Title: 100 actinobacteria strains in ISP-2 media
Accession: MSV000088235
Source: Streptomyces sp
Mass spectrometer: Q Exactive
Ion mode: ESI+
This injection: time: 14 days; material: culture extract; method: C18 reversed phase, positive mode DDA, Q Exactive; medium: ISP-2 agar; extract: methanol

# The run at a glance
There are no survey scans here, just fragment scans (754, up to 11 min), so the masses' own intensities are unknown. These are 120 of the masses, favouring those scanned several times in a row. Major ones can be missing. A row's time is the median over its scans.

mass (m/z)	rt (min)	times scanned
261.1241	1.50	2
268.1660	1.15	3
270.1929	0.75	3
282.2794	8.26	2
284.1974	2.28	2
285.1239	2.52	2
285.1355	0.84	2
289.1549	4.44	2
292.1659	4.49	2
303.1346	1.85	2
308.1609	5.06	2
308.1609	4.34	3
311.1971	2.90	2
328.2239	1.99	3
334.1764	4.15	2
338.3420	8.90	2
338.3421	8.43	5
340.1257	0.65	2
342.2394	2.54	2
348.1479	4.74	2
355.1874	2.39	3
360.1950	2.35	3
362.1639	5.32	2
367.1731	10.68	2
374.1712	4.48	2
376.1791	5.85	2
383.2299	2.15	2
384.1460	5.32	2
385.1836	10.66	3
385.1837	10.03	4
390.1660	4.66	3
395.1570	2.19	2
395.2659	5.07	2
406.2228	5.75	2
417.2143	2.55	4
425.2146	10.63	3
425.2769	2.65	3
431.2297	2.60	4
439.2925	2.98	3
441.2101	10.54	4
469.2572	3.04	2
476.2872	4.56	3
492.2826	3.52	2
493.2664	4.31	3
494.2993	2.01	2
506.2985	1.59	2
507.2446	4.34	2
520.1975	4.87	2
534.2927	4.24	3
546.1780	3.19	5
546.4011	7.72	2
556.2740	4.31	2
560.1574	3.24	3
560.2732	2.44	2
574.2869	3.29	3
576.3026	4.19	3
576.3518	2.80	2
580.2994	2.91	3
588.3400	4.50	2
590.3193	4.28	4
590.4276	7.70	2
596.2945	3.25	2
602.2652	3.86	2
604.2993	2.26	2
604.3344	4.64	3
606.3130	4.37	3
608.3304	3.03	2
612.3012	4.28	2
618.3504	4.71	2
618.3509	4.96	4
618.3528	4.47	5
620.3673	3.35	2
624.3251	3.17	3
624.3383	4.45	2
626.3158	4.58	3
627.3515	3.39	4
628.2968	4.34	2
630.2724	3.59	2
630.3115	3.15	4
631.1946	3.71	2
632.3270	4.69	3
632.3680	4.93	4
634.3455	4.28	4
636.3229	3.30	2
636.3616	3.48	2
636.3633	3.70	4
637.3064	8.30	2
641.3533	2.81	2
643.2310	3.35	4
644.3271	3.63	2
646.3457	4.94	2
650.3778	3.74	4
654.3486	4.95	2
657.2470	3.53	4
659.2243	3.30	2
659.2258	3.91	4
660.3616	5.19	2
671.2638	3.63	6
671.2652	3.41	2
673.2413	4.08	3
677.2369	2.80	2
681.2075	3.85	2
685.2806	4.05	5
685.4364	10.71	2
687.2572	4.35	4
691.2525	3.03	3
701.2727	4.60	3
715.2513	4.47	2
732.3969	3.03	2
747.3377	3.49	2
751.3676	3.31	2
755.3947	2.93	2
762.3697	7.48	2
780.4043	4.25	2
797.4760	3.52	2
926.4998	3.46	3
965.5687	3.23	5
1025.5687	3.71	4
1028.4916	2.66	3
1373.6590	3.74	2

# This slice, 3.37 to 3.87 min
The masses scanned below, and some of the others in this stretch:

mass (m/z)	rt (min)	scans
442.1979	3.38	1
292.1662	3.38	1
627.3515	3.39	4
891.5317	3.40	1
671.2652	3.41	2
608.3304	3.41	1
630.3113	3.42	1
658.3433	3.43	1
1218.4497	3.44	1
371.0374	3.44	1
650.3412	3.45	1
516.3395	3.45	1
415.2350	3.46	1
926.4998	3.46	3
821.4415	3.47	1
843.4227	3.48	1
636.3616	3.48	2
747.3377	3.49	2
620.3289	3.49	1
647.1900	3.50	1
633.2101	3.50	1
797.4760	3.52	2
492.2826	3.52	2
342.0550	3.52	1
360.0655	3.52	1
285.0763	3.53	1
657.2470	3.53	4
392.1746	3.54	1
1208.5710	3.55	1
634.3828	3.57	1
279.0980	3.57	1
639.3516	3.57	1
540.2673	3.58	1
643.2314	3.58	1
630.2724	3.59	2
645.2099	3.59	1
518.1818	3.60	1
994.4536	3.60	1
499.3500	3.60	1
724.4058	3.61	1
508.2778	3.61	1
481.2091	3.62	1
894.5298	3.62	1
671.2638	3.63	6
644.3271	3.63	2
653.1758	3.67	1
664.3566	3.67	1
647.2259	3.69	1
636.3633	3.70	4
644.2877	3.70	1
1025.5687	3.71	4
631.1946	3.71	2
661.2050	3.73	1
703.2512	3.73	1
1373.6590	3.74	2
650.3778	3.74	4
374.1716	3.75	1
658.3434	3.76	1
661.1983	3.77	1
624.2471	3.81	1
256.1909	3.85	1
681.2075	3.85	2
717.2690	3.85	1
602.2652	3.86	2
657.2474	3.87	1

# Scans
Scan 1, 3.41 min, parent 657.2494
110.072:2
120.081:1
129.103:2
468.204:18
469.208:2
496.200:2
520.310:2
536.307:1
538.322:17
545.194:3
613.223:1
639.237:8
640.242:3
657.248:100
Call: Mass differences fit H2O to 639.237. Small ions: 129.103 C6H13N2O+, 120.081 C8H10N+. No formula scored well. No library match.

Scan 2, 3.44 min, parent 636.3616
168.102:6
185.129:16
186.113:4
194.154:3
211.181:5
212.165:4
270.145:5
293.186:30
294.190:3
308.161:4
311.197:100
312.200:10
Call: Tentative composition C31H50N5O9+. This scan alone may not settle the call. Estimated probability 0.77.

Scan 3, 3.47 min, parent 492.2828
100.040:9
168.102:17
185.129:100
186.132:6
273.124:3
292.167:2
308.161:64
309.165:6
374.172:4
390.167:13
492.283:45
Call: Small ions: 100.040 C4H6NO2+. No formula scored well. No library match.

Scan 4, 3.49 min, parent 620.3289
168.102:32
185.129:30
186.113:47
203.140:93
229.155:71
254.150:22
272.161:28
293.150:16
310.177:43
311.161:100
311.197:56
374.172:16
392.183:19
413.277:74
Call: Ion C30H46N5O9+, likely [M+H]+ of C30H45N5O9; structure open. This scan alone may not settle the call. Estimated probability 0.74.

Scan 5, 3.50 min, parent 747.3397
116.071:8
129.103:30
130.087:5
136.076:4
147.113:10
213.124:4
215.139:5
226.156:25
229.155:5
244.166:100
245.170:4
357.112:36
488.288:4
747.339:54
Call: Small ions: 129.103 C6H13N2O+, 116.071 C5H10NO2+. No formula scored well. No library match.

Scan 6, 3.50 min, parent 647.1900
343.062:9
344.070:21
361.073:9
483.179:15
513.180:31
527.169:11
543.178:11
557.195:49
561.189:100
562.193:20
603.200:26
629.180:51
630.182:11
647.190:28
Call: Fragment formulas: 629.180 C27H31F2N2O13+, 603.200 C26H33F2N2O12+. Best formula C27H32F2N2O14 as [M+H]+; not identified further.

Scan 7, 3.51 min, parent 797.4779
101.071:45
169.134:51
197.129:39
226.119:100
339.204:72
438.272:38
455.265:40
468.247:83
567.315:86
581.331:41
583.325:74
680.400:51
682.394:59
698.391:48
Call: Ion C37H65N8O11+, likely [M+H]+ of C37H64N8O11; structure open. This scan alone may not settle the call. Estimated probability 0.76.

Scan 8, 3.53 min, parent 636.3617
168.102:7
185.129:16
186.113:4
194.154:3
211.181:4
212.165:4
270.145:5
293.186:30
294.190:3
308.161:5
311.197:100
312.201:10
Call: Tentative composition C31H50N5O9+. This scan alone may not settle the call. Estimated probability 0.89.

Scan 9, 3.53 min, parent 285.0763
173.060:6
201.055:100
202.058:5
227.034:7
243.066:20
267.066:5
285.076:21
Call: Assigned ions: 267.066 C16H11O4+, 243.066 C14H11O4+, 227.034 C13H7O4+, 201.055 C12H9O3+, 173.060 C11H9O2+. Ion C16H13O5+, likely [M+H]+ of C16H12O5; structure open. Estimated probability 0.97.
Possible structures for C16H12O5 [M+H]+ (probability):
- 5-[(4-hydroxy-6-oxopyran-2-yl)methyl]-2-methylchromen-4-one, Cc1cc(=O)c2c(Cc3cc(O)cc(=O)o3)cccc2o1: 27%
- Dehydromutactin, Cc1cc(O)c2c(O)cccc2c1-c1cc(O)cc(=O)o1: 12%
- not listed: 61%

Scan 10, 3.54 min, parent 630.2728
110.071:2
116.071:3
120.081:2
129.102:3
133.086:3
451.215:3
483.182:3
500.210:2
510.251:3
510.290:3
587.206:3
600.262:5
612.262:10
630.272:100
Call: Mass differences fit H2O to 612.262, CH2O to 600.262. Small ions: 120.081 C8H10N+, 116.071 C5H10NO2+. Formula candidates: C24H44N3O16+ 0.43. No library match.

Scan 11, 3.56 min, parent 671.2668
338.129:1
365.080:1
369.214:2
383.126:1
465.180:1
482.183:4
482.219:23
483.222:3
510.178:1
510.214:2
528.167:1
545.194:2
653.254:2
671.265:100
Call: No formula scored well. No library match.

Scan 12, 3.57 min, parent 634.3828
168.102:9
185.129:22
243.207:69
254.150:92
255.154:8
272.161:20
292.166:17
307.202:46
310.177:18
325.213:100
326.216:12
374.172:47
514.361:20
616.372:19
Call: Mass differences fit H2O to 616.372. No formula scored well. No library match.

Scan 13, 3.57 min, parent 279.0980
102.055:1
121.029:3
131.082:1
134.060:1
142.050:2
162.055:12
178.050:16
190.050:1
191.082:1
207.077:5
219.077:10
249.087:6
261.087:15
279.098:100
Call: Mass differences fit H2O to 261.087, CH2O to 249.087, C2H4O2 to 219.077. Assigned ions: 261.087 C13H13N2O4+, 249.087 C12H13N2O4+, 219.077 C11H11N2O3+, 207.077 C10H11N2O3+, 178.050 C9H8NO3+, 162.055 C9H8NO2+. Ion C13H15N2O5+, likely [M+H]+ of C13H14N2O5; structure open. Estimated probability 0.75.

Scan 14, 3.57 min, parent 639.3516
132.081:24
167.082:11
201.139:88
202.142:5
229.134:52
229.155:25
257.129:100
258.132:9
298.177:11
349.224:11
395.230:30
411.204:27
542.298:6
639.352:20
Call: Peaks explained: 395.230 C19H31N4O5+, 257.129 C15H17N2O2+, 229.134 C14H17N2O+, 201.139 C13H17N2+. Ion C33H47N6O7+, likely [M+H]+ of C33H46N6O7; structure open. Estimated probability 0.94.

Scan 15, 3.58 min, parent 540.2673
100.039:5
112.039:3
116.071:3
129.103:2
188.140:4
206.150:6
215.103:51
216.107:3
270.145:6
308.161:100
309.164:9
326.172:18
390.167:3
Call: Small ions: 100.039 C4H6NO2+. Formula candidates: C27H39N3NaO7+ 0.11. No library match.

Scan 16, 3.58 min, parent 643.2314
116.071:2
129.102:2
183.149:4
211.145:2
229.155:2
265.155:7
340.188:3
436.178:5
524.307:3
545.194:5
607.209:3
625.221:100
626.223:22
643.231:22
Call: Mass differences fit H2O to 625.221. Formula candidates: C35H35N2O10+ 0.45. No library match.

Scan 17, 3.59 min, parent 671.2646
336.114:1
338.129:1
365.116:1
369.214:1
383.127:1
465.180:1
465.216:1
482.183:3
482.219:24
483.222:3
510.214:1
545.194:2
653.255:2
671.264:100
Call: No formula scored well. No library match.

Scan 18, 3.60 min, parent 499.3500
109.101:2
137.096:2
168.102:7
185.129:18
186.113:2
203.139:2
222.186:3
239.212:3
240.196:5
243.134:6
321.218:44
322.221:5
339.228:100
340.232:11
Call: Formula candidates: C23H52N2O7P+ 0.14; C25H47N4O6+ 0.09. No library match.

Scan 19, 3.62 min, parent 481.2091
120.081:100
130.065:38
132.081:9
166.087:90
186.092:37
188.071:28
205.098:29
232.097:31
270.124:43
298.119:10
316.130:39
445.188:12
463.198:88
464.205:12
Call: Assigned ions: 463.198 C25H27N4O5+, 270.124 C15H16N3O2+, 166.087 C9H12NO2+, 120.081 C8H10N+. Ion C25H29N4O6+, likely [M+H]+ of C25H28N4O6; structure open. Estimated probability 0.99. Likely class: Carboxylic acids and derivatives.
Possible structures for C25H28N4O6 [M+H]+ (probability):
- NC(CCC(=O)NC(Cc1ccccc1)C(=O)O)C(=O)NC(Cc1c[nH]c2ccccc12)C(=O)O (in silico): 11%
- not listed: 89%

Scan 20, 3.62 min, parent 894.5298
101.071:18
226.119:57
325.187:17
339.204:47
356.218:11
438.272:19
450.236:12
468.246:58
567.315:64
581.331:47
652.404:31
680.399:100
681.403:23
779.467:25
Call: Small ions: 101.071 C4H9N2O+. No formula scored well. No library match.

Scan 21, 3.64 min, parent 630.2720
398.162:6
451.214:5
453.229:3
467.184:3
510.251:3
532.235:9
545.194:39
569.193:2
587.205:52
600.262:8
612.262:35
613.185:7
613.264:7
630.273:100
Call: Mass differences fit H2O to 612.262, CH2O to 600.262. No formula scored well. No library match.

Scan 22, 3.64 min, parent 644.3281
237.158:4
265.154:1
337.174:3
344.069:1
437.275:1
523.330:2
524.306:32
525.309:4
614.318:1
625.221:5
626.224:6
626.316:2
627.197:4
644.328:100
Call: No formula scored well. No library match.

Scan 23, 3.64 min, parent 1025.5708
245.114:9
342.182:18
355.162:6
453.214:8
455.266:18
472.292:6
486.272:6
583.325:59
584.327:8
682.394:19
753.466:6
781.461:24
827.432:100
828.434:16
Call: Tentative composition C50H77N10O13+. Estimated probability 0.55.

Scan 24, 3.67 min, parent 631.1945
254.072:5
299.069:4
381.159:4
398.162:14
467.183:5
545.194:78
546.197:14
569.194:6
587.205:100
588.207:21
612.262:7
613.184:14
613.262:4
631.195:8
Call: Assigned product ions: 613.184 C27H31F2N2O12+, 587.205 C26H33F2N2O11+. C27H33F2N2O13+ fits the precursor's mass; [M+H]+ of C27H32F2N2O13. Structure not assigned.

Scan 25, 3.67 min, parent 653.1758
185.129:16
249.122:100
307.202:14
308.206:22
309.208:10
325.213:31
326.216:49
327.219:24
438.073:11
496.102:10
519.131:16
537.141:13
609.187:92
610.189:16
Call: Appears at about the same time as scan 24, and together they fit one molecule, C27H32F2N2O13, as [M+H]+ there and [M+Na]+ here. Without that clue: Mass differences fit CO2 to 609.187. Formula candidates: C27H33N4O13S+ 0.08. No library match.

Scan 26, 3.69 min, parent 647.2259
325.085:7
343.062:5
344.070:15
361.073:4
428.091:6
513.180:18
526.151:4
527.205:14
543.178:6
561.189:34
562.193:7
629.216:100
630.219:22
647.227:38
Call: Mass differences fit H2O to 629.216. Formula candidates: C34H35N2O11+ 0.12. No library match.

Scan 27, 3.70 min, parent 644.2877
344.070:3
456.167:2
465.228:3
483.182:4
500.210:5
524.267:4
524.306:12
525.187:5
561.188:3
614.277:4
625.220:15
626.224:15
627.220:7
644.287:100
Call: Mass differences fit CH2O to 614.277. No formula scored well. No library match.

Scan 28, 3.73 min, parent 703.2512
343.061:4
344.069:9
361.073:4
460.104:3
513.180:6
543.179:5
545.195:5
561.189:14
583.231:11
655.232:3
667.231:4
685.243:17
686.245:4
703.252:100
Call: Mass differences fit H2O to 685.243, 2 H2O to 667.231. Formula candidates: C34H40FN2O13+ 0.72. Top candidate: [M+H]+ of C34H39FN2O13. If C34H40FN2O13+: fragment formulas: 685.243 C34H38FN2O12+, 667.231 C34H36FN2O11+, 655.232 C33H36FN2O11+, 460.104 C22H19FNO9+. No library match.

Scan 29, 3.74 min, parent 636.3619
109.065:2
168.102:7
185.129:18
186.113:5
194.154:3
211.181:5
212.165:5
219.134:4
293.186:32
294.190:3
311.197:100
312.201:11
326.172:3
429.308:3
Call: Tentative composition C31H50N5O9+. This scan alone may not settle the call. Estimated probability 0.71.

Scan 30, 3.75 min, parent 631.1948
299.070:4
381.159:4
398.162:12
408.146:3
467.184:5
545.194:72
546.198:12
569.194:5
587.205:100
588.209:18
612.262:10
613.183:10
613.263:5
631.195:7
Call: Assigned product ions: 613.183 C27H31F2N2O12+, 587.205 C26H33F2N2O11+, 569.194 C26H31F2N2O10+. Best formula C27H32F2N2O13 as [M+H]+; not identified further.

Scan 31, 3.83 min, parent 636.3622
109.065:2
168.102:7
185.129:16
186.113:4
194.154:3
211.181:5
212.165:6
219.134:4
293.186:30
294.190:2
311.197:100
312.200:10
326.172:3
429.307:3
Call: Tentative composition C31H50N5O9+. This scan alone may not settle the call. Estimated probability 0.73.

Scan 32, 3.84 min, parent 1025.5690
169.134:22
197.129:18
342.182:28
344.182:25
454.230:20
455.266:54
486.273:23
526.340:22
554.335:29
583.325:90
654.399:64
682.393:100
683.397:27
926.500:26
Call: Fragments: 926.500 C45H68N9O12+, 342.182 C19H24N3O3+, 169.134 C9H17N2O+. Tentative composition C50H77N10O13+. Estimated probability 0.51.

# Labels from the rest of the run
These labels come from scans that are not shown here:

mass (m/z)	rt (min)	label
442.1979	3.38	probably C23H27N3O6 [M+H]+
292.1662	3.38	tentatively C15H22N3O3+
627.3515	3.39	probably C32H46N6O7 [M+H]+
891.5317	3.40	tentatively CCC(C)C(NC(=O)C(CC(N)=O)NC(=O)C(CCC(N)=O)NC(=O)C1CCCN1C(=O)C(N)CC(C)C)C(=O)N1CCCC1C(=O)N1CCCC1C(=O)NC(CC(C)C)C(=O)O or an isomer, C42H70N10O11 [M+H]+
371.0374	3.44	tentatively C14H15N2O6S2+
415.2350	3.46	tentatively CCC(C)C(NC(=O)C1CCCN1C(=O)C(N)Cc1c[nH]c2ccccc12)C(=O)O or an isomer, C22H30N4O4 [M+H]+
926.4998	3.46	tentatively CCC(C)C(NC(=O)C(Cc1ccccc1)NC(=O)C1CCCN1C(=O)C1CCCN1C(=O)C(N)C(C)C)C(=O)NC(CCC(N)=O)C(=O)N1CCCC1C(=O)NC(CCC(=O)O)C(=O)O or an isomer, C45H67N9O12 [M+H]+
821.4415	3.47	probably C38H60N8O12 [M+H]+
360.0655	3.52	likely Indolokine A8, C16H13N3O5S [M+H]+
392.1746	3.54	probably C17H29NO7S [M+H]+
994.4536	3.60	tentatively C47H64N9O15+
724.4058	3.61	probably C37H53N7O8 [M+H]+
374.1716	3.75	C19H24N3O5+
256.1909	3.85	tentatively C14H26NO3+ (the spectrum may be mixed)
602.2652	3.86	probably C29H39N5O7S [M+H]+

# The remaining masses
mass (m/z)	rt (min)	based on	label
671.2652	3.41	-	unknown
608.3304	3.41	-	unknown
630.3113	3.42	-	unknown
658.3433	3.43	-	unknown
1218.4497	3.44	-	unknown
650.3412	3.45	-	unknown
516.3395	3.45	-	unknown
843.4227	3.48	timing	probably [M+Na]+ of the molecule that gives 821.4415 (C38H60N8O12)
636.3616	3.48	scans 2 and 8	tentatively C31H50N5O9+
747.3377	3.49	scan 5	unknown
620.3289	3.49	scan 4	probably C30H45N5O9 [M+H]+
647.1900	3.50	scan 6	probably C27H32F2N2O14 [M+H]+
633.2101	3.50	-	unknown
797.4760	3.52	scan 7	probably C37H64N8O11 [M+H]+
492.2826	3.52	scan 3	unknown
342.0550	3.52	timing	probably [M+H-H2O]+ of the molecule that gives 360.0655 (likely Indolokine A8)
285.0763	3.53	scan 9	probably C16H12O5 [M+H]+
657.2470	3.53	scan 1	unknown
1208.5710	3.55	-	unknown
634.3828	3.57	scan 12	unknown
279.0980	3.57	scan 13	probably C13H14N2O5 [M+H]+
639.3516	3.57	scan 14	probably C33H46N6O7 [M+H]+
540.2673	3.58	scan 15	unknown
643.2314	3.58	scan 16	unknown
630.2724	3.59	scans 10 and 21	unknown
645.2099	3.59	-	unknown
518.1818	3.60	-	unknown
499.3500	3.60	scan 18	unknown
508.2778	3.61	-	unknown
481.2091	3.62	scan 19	probably C25H28N4O6 [M+H]+
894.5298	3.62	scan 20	unknown
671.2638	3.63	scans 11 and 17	unknown
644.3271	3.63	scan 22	unknown
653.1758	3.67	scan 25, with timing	probably [M+Na]+ of the molecule that gives 631.1946 (C27H32F2N2O13)
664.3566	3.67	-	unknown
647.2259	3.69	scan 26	unknown
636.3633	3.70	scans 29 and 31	tentatively C31H50N5O9+
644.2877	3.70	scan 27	unknown
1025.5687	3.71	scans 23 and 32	tentatively C50H77N10O13+
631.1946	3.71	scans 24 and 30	probably C27H32F2N2O13 [M+H]+
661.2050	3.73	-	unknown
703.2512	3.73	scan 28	unknown
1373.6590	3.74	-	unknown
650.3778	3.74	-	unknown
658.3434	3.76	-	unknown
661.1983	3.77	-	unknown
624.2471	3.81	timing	probably [M+Na]+ of the molecule that gives 602.2652 (C29H39N5O7S)
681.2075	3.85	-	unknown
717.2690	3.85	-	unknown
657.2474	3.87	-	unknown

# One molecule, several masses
- At 3.47 min, 2 masses probably come from one molecule, C38H60N8O12: 821.4415 [M+H]+ and 843.4227 [M+Na]+.
- At 3.52 min, 2 masses probably come from one molecule, likely Indolokine A8 (C16H13N3O5S): 360.0655 [M+H]+ and 342.0550 [M+H-H2O]+.
- At 3.71 min, 2 masses probably come from one molecule, C27H32F2N2O13: 631.1946 [M+H]+ and 653.1758 [M+Na]+.
- At 3.86 min, 2 masses probably come from one molecule, C29H39N5O7S: 602.2652 [M+H]+ and 624.2471 [M+Na]+.